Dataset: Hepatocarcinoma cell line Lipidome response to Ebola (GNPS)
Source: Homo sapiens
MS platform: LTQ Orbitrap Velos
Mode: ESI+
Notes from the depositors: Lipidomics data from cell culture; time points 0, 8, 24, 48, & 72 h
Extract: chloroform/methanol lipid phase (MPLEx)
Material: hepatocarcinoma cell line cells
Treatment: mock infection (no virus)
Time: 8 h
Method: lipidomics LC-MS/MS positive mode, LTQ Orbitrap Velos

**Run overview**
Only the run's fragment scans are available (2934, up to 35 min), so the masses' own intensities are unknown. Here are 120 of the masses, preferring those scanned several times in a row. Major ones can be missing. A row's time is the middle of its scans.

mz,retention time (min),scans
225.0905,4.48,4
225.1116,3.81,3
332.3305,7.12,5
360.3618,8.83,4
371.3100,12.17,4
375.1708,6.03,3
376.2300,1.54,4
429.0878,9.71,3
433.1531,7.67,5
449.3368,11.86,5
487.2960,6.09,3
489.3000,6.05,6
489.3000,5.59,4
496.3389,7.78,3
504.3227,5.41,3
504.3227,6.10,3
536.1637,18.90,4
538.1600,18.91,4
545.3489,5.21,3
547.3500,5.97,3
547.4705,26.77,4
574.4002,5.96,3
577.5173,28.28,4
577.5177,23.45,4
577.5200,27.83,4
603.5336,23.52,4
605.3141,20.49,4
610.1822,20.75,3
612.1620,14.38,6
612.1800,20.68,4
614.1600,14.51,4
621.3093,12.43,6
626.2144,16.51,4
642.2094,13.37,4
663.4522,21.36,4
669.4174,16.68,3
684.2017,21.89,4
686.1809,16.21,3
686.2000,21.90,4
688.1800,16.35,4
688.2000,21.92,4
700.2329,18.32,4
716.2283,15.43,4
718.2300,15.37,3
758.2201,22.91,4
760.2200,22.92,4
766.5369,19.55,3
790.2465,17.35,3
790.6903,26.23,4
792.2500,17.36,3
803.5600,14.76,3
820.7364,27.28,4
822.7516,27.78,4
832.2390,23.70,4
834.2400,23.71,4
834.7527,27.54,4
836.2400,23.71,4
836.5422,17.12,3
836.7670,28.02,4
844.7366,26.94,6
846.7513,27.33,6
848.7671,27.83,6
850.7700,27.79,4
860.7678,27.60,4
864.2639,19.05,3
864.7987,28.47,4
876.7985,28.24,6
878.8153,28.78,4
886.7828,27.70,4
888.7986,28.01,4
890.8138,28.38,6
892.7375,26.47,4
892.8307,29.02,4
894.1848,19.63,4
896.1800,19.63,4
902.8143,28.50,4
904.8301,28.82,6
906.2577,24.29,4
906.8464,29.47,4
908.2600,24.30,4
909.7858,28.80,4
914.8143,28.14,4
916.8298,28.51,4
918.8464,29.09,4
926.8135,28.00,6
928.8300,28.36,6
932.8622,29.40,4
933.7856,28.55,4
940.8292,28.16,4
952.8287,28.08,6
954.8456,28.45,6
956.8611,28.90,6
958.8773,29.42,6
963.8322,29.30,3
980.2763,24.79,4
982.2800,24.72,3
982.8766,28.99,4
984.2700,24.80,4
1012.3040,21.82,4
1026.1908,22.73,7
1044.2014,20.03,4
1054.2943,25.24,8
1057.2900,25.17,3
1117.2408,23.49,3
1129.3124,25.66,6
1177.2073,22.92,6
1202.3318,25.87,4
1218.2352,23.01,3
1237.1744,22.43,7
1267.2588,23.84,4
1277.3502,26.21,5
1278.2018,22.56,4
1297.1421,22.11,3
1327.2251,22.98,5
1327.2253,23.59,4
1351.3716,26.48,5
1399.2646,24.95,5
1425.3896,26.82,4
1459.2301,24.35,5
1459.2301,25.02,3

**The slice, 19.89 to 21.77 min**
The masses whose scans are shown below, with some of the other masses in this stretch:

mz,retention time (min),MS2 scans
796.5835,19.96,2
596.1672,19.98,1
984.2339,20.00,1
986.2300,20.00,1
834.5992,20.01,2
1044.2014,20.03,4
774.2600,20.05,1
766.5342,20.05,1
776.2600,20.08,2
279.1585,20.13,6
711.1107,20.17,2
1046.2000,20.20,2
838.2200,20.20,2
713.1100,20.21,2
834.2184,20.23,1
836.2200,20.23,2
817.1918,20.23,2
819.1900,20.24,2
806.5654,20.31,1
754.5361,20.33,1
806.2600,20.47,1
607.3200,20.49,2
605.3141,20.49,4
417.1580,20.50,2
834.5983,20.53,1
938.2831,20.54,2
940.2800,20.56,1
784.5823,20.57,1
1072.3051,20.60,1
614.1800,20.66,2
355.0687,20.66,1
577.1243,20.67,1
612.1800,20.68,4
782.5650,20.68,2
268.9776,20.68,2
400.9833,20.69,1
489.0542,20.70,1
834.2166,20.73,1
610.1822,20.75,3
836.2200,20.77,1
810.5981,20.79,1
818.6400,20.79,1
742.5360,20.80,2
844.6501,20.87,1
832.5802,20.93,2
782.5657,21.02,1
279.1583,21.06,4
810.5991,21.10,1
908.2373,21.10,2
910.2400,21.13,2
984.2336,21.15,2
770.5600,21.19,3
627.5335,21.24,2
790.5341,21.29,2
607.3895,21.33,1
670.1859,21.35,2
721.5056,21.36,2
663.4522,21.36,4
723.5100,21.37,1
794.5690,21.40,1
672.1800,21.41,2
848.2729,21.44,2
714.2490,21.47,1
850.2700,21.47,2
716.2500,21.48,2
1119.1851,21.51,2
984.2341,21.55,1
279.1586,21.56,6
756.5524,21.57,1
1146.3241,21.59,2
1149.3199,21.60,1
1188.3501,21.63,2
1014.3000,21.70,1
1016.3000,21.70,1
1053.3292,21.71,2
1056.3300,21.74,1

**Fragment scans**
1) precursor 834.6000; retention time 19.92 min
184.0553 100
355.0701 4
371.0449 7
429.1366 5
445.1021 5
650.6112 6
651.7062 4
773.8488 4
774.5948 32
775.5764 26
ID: Tentative composition C48H85NO8P+. A better scan would help confirm this. Much of the strong signal is not assigned to this ion.

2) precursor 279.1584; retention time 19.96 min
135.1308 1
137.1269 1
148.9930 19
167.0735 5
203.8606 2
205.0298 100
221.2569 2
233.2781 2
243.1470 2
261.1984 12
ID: Ion formula C16H23O4+; adduct and structure open. A better scan would help confirm this. Much of the strong signal is not assigned to this ion.

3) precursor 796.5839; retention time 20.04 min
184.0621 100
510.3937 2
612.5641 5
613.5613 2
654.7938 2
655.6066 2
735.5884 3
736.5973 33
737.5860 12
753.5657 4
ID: Tentative composition C45H83NO8P+.

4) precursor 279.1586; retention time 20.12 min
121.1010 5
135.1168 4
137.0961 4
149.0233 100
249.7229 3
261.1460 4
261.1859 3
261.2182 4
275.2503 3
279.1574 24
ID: Likely formula C16H22O4 ([M+H]+, ion C16H23O4+). Class: Benzene and substituted derivatives. A better scan would help confirm this.
Structure candidates for C16H22O4 [M+H]+, most likely first: Dibutyl phthalate, CCCCOC(=O)c1ccccc1C(=O)OCCCC, p=0.13; Diisobutyl phthalate, CC(C)COC(=O)c1ccccc1C(=O)OCC(C)C, p=0.05; Octyl hydrogen phthalate, CCCCCCCCOC(=O)c1ccccc1C(=O)O, p=0.05; other, p=0.77
Assigned peaks: 121.1010: C9H13+; 135.1168: C10H15+; 137.0961: C9H13O+; 149.0233: C8H5O3+; 279.1574: C16H23O4+ precursor

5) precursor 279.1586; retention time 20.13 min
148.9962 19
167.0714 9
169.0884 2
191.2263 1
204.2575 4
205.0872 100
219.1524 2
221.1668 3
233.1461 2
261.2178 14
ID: Ion formula C16H23O4+; adduct and structure open. A better scan would help confirm this.

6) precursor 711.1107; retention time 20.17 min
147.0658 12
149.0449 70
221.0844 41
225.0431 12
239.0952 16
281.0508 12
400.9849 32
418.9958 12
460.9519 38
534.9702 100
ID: Reads as siloxane background ion.

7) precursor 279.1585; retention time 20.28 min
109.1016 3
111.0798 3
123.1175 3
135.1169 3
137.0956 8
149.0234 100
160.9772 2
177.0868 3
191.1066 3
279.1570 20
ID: [M+H]+ of C16H22O4; a weak lead is Dibutyl phthalate, CCCCOC(=O)c1ccccc1C(=O)OCCCC or something close to it. Class: Benzene and substituted derivatives.
Assigned peaks: 137.0956: C9H13O+; 149.0234: C8H5O3+; 279.1570: C16H23O4+ precursor

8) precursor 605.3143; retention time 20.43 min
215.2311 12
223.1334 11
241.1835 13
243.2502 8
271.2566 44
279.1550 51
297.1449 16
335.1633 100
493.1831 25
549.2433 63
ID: Ion formula C33H51O6P2+; adduct and structure open. A better scan would help confirm this.

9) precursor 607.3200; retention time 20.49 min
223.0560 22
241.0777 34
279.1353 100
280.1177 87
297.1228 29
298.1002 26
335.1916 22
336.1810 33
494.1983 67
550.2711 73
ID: Tentative composition C33H51O6P2+. What was isolated is the M+2 isotope of that ion.

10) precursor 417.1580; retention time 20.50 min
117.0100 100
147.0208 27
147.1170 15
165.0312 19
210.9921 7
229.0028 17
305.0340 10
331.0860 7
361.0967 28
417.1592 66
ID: Tentatively CC(C)(C)c1ccc(OP2OCC3(COP(O)OC3)CO2)c(C(C)(C)C)c1 (C19H30O6P2, [M+H]+).
Structure candidates for C19H30O6P2 [M+H]+, most likely first: CC(C)(C)c1ccc(OP2OCC3(COP(O)OC3)CO2)c(C(C)(C)C)c1, p=0.57; CC(C)(C)c1cccc(C(C)(C)C)c1OP1OCC2(COP(O)OC2)CO1 (in silico), p=0.03; other, p=0.40
Assigned peaks: 147.0208: C5H8O3P+; 147.1170: C11H15+; 210.9921: C5H9O5P2+; 229.0028: C5H11O6P2+; 305.0340: C11H15O6P2+; 331.0860: C14H21O5P2+; 361.0967: C15H23O6P2+; 417.1592: C19H31O6P2+ precursor

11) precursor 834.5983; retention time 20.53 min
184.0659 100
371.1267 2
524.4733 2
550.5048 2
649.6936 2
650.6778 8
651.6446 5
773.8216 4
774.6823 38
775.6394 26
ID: Tentative composition C48H85NO8P+. A better scan would help confirm this.

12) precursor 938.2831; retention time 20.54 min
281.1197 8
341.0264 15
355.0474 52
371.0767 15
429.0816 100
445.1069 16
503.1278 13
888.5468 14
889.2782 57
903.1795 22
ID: Reads as siloxane background ion. A better scan would help confirm this.

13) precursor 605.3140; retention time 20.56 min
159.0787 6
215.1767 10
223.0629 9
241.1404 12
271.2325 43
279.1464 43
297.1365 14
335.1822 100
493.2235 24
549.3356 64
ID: Ion formula C33H51O6P2+; adduct and structure open. A better scan would help confirm this.

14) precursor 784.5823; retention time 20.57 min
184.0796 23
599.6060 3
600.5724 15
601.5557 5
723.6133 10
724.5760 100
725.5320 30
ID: Likely formula C44H82NO8P ([M+H]+, ion C44H83NO8P+). Class: Glycerophospholipids.
Assigned peaks: 600.5724: C40H74NO2+; 601.5557: C40H73O3+; 724.5760: C43H81O6P+•; 725.5320: C41H76NO7P+•

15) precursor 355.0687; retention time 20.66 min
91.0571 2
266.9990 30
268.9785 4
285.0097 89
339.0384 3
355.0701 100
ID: Reads as siloxane background ion.

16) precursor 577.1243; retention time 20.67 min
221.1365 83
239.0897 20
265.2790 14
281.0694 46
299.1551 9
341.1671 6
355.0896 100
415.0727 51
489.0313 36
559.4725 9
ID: Reads as siloxane background ion. A better scan would help confirm this.

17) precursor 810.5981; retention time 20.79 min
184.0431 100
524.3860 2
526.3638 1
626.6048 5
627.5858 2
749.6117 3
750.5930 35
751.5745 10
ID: Tentative composition C46H85NO8P+. Class: Glycerophospholipids.
Assigned peaks: 750.5930: C45H83O6P+•

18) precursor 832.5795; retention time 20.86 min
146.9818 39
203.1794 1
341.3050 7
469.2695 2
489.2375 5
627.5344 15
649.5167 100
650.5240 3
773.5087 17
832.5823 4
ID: Tentatively the lipid PC 38:4 (C46H84NO8P, [M+Na]+).
Assigned peaks: 146.9818: C2H5NaO4P+; 341.3050: C21H41O3+; 489.2375: C25H39NaO6P+; 773.5087: C43H75NaO8P+; 832.5823: C46H84NNaO8P+ precursor

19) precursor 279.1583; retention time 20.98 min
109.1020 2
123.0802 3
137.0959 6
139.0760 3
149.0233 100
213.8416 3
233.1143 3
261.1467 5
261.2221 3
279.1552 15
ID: [M+H]+ of C16H22O4; a weak lead is Dibutyl phthalate, CCCCOC(=O)c1ccccc1C(=O)OCCCC or something close to it. Class: Benzene and substituted derivatives.
Assigned peaks: 137.0959: C9H13O+; 149.0233: C8H5O3+

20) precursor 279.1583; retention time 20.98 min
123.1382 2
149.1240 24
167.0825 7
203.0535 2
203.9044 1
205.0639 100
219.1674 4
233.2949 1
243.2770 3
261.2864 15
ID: Ion formula C16H23O4+; adduct and structure open. A better scan would help confirm this. Much of the strong signal is not assigned to this ion.

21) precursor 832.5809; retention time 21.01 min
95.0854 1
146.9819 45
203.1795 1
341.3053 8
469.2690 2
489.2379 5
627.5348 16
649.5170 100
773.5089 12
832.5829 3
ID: Tentatively the lipid PC 38:4 (C46H84NO8P, [M+Na]+).
Assigned peaks: 146.9819: C2H5NaO4P+; 341.3053: C21H41O3+; 489.2379: C25H39NaO6P+; 627.5348: C41H71O4+; 773.5089: C43H75NaO8P+; 832.5829: C46H84NNaO8P+ precursor

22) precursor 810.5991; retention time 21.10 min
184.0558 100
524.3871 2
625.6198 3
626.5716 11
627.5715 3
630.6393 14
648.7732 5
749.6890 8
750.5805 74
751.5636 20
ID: Tentative composition C46H85NO8P+. A better scan would help confirm this. Much of the strong signal is not assigned to this ion.

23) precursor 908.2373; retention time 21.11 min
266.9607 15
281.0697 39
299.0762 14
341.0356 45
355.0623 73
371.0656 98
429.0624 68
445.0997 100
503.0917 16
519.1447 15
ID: Reads as siloxane background ion. A better scan would help confirm this.

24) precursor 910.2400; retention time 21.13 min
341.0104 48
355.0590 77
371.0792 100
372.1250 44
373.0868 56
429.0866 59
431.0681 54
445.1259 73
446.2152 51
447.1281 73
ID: Reads as siloxane background ion. A better scan would help confirm this.

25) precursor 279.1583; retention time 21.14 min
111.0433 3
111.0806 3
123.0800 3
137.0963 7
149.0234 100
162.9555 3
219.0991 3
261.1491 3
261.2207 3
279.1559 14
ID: [M+H]+ of C16H22O4; a weak lead is Dibutyl phthalate, CCCCOC(=O)c1ccccc1C(=O)OCCCC or something close to it. Class: Benzene and substituted derivatives.
Assigned peaks: 137.0963: C9H13O+; 149.0234: C8H5O3+; 279.1559: C16H23O4+ precursor

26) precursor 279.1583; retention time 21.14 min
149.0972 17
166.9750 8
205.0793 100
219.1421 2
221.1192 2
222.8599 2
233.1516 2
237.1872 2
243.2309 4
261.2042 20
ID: Ion formula C16H23O4+; adduct and structure open. A better scan would help confirm this. Much of the strong signal is not assigned to this ion.

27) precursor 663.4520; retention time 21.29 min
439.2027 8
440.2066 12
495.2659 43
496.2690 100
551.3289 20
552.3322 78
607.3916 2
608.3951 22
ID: [M+H]+ of C42H63O4P, probably Tris(2,4-di-tert-butylphenyl)phosphate, CC(C)(C)c1ccc(OP(=O)(Oc2ccc(C(C)(C)C)cc2C(C)(C)C)Oc2ccc(C(C)(C)C)cc2C(C)(C)C)c(C(C)(C)C)c1.

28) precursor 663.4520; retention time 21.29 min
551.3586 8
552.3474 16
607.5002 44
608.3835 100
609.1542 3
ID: Ion formula C42H64O4P+; adduct and structure open. A better scan would help confirm this. Much of the strong signal is not assigned to this ion.

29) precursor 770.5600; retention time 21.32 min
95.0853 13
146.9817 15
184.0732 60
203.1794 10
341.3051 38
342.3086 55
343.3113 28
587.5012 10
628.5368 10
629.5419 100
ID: Neutral losses: C2H8NO4P to 629.5419. Low-mass fragments fit 95.0853 C7H11+.

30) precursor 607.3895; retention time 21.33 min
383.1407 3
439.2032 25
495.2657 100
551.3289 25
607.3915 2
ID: Likely formula C38H55O4P ([M+H]+, ion C38H56O4P+). Class: Organic phosphoric acids and derivatives.
Structure candidates for C38H55O4P [M+H]+, most likely first: CC(C)(C)c1ccc(OP(=O)(Oc2ccc(C(C)(C)C)cc2C(C)(C)C)Oc2ccc(C(C)(C)C)cc2C(C)(C)C)cc1 (in silico), p=0.16; (2-tert-butylphenyl) bis(2,4-ditert-butylphenyl) phosphate, CC(C)(C)c1ccc(OP(=O)(Oc2ccccc2C(C)(C)C)Oc2ccc(C(C)(C)C)cc2C(C)(C)C)c(C(C)(C)C)c1, p=0.04; other, p=0.80
Assigned peaks: 439.2032: C26H32O4P+; 495.2657: C30H40O4P+; 551.3289: C34H48O4P+; 607.3915: C38H56O4P+ precursor

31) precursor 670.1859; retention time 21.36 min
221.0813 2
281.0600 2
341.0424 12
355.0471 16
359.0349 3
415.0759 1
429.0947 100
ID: Reads as siloxane background ion. A better scan would help confirm this.

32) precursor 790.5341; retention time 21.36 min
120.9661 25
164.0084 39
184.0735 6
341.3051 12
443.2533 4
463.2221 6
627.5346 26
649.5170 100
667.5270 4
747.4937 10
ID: Tentative composition C43H78NNaO8P+. Class: Glycerophospholipids.
Assigned peaks: 164.0084: C2H8NNaO4P+; 341.3051: C21H41O3+; 463.2221: C23H37NaO6P+; 747.4937: C41H73NaO8P+

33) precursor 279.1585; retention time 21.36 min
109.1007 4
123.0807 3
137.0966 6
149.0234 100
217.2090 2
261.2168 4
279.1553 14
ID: [M+H]+ of C16H22O4; a weak lead is Dibutyl phthalate, CCCCOC(=O)c1ccccc1C(=O)OCCCC or something close to it. Class: Benzene and substituted derivatives.
Assigned peaks: 109.1007: C8H13+; 137.0966: C9H13O+; 149.0234: C8H5O3+

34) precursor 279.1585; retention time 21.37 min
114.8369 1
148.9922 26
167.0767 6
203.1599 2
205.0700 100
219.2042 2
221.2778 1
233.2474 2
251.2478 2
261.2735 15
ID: Ion formula C16H23O4+; adduct and structure open. A better scan would help confirm this. Much of the strong signal is not assigned to this ion.

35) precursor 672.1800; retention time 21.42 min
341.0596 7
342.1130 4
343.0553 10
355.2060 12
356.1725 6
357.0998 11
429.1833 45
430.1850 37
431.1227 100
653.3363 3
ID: Reads as siloxane background ion. A better scan would help confirm this.

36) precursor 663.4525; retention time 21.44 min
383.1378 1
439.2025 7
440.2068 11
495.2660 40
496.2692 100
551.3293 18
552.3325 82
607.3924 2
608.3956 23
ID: [M+H]+ of C42H63O4P, probably Tris(2,4-di-tert-butylphenyl)phosphate, CC(C)(C)c1ccc(OP(=O)(Oc2ccc(C(C)(C)C)cc2C(C)(C)C)Oc2ccc(C(C)(C)C)cc2C(C)(C)C)c(C(C)(C)C)c1.

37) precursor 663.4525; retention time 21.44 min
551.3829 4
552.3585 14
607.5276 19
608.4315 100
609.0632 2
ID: Ion formula C42H64O4P+; adduct and structure open. A better scan would help confirm this.

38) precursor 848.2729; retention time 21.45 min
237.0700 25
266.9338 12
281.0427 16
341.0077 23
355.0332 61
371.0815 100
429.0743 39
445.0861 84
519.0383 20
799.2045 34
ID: Reads as siloxane background ion. A better scan would help confirm this.

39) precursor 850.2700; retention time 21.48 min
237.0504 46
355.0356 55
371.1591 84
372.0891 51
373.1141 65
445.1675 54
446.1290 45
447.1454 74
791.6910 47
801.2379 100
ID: Reads as siloxane background ion. A better scan would help confirm this.

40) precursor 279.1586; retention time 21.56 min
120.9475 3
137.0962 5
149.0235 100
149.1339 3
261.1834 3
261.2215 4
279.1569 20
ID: [M+H]+ of C16H22O4; a weak lead is Dibutyl phthalate, CCCCOC(=O)c1ccccc1C(=O)OCCCC or something close to it. Class: Benzene and substituted derivatives.
Assigned peaks: 137.0962: C9H13O+; 149.0235: C8H5O3+; 279.1569: C16H23O4+ precursor

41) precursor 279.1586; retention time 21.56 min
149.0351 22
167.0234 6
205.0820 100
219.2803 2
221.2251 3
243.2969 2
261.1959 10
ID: Ion formula C16H23O4+; adduct and structure open. A better scan would help confirm this. Much of the strong signal is not assigned to this ion.

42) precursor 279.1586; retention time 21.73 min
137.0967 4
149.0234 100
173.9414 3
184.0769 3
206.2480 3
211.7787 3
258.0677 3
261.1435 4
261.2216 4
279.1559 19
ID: Likely formula C16H22O4 ([M+H]+, ion C16H23O4+). Class: Benzene and substituted derivatives. A better scan would help confirm this.
Structure candidates for C16H22O4 [M+H]+, most likely first: Dibutyl phthalate, CCCCOC(=O)c1ccccc1C(=O)OCCCC, p=0.29; Diisobutyl phthalate, CC(C)COC(=O)c1ccccc1C(=O)OCC(C)C, p=0.08; Octyl hydrogen phthalate, CCCCCCCCOC(=O)c1ccccc1C(=O)O, p=0.05; Butyl isobutyl phthalate, CCCCOC(=O)c1ccccc1C(=O)OCC(C)C, p=0.03; other, p=0.55
Assigned peaks: 149.0234: C8H5O3+; 279.1559: C16H23O4+ precursor

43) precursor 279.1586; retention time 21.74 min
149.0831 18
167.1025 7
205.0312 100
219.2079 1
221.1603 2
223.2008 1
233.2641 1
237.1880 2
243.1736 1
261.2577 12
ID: Ion formula C16H23O4+; adduct and structure open. A better scan would help confirm this. Much of the strong signal is not assigned to this ion.

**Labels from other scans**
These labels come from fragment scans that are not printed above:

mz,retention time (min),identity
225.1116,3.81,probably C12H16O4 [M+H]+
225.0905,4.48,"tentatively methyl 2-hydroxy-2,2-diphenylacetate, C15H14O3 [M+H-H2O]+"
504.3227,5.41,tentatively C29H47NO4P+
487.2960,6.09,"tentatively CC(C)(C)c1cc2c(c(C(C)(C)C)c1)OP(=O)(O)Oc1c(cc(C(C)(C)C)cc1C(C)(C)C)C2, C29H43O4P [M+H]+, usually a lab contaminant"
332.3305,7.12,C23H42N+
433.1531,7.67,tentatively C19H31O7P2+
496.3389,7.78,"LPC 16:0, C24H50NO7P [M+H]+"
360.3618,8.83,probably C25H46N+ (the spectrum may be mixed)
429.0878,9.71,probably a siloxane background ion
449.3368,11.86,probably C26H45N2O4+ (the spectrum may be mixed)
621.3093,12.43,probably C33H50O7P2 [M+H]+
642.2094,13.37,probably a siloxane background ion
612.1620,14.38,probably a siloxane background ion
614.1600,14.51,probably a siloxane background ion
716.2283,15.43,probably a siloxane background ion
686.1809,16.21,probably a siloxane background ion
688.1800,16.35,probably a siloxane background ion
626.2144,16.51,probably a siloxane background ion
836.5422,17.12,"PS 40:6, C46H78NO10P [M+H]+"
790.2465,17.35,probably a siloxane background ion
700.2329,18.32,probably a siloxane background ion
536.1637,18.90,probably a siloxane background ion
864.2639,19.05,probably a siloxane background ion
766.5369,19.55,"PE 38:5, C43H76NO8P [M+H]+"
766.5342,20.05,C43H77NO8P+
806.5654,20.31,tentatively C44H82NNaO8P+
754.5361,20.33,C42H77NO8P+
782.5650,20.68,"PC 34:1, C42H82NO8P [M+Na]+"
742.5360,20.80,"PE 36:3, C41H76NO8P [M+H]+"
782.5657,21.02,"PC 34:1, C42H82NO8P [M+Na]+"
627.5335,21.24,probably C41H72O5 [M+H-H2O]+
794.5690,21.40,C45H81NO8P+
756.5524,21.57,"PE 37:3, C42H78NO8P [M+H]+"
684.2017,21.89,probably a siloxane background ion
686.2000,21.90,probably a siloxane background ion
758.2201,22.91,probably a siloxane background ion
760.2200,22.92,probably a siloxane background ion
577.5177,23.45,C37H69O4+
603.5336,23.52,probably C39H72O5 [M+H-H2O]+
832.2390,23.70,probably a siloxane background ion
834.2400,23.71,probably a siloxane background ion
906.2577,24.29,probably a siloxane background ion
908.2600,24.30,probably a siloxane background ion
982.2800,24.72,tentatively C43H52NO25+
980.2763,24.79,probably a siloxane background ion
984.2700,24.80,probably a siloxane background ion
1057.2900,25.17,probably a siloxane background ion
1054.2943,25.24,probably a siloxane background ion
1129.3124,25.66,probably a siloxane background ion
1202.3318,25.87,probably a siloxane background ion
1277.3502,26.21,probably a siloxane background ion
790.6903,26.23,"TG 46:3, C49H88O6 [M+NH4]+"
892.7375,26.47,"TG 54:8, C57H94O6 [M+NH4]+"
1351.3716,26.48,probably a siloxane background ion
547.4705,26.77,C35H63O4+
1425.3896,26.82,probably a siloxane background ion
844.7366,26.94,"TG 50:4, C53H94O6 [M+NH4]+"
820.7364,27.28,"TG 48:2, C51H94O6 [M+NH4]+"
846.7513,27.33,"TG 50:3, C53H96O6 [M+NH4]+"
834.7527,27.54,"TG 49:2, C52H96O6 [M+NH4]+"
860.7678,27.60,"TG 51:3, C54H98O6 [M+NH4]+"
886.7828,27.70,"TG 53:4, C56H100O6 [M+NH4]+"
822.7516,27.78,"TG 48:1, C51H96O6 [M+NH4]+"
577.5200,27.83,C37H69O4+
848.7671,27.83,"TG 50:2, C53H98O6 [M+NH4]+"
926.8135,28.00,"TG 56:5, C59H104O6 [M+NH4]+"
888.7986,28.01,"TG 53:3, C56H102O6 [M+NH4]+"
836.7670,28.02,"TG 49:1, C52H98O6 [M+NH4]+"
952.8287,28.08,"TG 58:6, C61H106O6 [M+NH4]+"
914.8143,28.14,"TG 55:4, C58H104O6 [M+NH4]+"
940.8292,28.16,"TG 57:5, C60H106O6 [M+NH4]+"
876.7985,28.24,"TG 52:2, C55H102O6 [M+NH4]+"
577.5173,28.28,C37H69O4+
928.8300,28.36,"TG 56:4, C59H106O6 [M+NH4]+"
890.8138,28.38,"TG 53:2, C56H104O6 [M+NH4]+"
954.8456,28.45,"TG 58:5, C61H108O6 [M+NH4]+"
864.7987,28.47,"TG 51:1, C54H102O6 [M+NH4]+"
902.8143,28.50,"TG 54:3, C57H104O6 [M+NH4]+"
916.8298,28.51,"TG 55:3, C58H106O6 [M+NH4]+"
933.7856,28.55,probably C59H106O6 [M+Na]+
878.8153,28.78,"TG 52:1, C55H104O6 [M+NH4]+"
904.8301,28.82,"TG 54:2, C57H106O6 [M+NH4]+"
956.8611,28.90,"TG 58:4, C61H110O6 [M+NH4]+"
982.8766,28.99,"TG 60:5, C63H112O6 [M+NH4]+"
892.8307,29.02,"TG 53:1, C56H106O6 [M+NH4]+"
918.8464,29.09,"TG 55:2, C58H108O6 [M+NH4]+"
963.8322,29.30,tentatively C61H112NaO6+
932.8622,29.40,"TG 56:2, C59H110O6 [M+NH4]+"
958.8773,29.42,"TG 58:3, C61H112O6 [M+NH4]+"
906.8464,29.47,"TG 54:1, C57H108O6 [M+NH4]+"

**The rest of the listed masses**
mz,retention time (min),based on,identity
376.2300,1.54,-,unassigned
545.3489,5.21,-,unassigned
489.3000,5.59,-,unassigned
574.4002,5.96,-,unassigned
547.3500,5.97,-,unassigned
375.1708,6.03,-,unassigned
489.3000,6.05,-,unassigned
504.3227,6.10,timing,"probably [M+NH4]+ of the molecule that gives 487.2960 (C29H43O4P), usually a lab contaminant"
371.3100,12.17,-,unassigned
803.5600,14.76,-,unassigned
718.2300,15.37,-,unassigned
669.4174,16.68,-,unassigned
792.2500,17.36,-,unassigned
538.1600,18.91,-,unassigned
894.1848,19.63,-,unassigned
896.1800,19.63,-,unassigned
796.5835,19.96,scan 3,tentatively C45H83NO8P+
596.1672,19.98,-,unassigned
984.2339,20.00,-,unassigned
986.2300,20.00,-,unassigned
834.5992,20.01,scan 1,tentatively C48H85NO8P+ (the spectrum may be mixed)
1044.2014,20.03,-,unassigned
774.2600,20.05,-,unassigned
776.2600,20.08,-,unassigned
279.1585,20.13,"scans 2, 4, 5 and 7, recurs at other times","tentatively Dibutyl phthalate or an isomer, C16H22O4 [M+H]+, usually a lab contaminant (perhaps background, or a peak's tail)"
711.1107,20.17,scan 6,probably a siloxane background ion
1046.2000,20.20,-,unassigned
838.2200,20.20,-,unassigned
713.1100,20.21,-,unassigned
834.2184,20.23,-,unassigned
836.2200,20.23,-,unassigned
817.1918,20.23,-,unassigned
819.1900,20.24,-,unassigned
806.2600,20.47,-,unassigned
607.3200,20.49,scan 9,perhaps an isotope peak of C33H51O6P2+
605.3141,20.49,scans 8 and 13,probably C33H51O6P2+
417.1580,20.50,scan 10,"tentatively CC(C)(C)c1ccc(OP2OCC3(COP(O)OC3)CO2)c(C(C)(C)C)c1, C19H30O6P2 [M+H]+, usually a lab contaminant"
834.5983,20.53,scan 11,tentatively C48H85NO8P+
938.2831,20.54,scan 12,probably a siloxane background ion
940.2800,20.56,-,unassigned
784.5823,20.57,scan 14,probably C44H82NO8P [M+H]+
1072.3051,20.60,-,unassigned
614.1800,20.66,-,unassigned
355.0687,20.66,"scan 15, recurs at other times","probably a siloxane background ion (perhaps background, or a peak's tail)"
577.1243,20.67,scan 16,probably a siloxane background ion
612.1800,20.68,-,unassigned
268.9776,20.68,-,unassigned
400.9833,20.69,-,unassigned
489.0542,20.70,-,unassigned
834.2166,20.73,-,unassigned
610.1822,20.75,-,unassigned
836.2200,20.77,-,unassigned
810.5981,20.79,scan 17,tentatively C46H85NO8P+
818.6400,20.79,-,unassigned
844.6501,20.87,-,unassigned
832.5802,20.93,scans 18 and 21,"tentatively PC 38:4, C46H84NO8P [M+Na]+"
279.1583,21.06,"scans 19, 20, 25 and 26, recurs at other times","tentatively Dibutyl phthalate or an isomer, C16H22O4 [M+H]+, usually a lab contaminant (perhaps background, or a peak's tail)"
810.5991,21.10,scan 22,tentatively C46H85NO8P+ (the spectrum may be mixed)
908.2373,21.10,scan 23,probably a siloxane background ion
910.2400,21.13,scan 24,probably a siloxane background ion
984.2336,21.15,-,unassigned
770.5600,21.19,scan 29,unassigned
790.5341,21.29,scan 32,tentatively C43H78NNaO8P+
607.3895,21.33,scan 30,probably C38H55O4P [M+H]+
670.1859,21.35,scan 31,probably a siloxane background ion
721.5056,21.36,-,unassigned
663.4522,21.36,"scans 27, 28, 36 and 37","likely Tris(2,4-di-tert-butylphenyl)phosphate, C42H63O4P [M+H]+, usually a lab contaminant"
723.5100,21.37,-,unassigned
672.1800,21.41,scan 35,probably a siloxane background ion
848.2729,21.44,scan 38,probably a siloxane background ion
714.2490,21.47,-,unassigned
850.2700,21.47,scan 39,probably a siloxane background ion
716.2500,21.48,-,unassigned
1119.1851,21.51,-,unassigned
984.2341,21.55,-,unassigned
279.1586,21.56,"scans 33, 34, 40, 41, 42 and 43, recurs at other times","tentatively Dibutyl phthalate or an isomer, C16H22O4 [M+H]+, usually a lab contaminant (perhaps background, or a peak's tail)"
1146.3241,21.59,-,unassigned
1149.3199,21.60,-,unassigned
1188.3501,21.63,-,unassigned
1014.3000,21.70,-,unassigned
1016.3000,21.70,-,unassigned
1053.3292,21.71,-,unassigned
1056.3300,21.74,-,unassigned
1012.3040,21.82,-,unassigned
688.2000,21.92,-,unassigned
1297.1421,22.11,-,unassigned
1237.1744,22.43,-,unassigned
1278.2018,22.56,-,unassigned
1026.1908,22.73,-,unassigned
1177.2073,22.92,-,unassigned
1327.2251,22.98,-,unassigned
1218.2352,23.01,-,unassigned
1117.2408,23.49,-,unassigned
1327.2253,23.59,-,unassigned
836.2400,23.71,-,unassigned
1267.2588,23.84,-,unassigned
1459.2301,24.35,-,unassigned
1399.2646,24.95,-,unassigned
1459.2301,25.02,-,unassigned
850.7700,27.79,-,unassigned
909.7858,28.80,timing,probably [M+Na]+ of the molecule that gives 904.8301 (TG 54:2)

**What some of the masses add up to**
- At 6.09 min, 2 masses probably come from one molecule, tentatively CC(C)(C)c1cc2c(c(C(C)(C)C)c1)OP(=O)(O)Oc1c(cc(C(C)(C)C)cc1C(C)(C)C)C2 (C29H43O4P), usually a lab contaminant: 487.2960 [M+H]+ and 504.3227 [M+NH4]+.
- At 28.82 min, 2 masses probably come from one molecule, TG 54:2 (C57H106O6): 904.8301 [M+NH4]+ and 909.7858 [M+Na]+.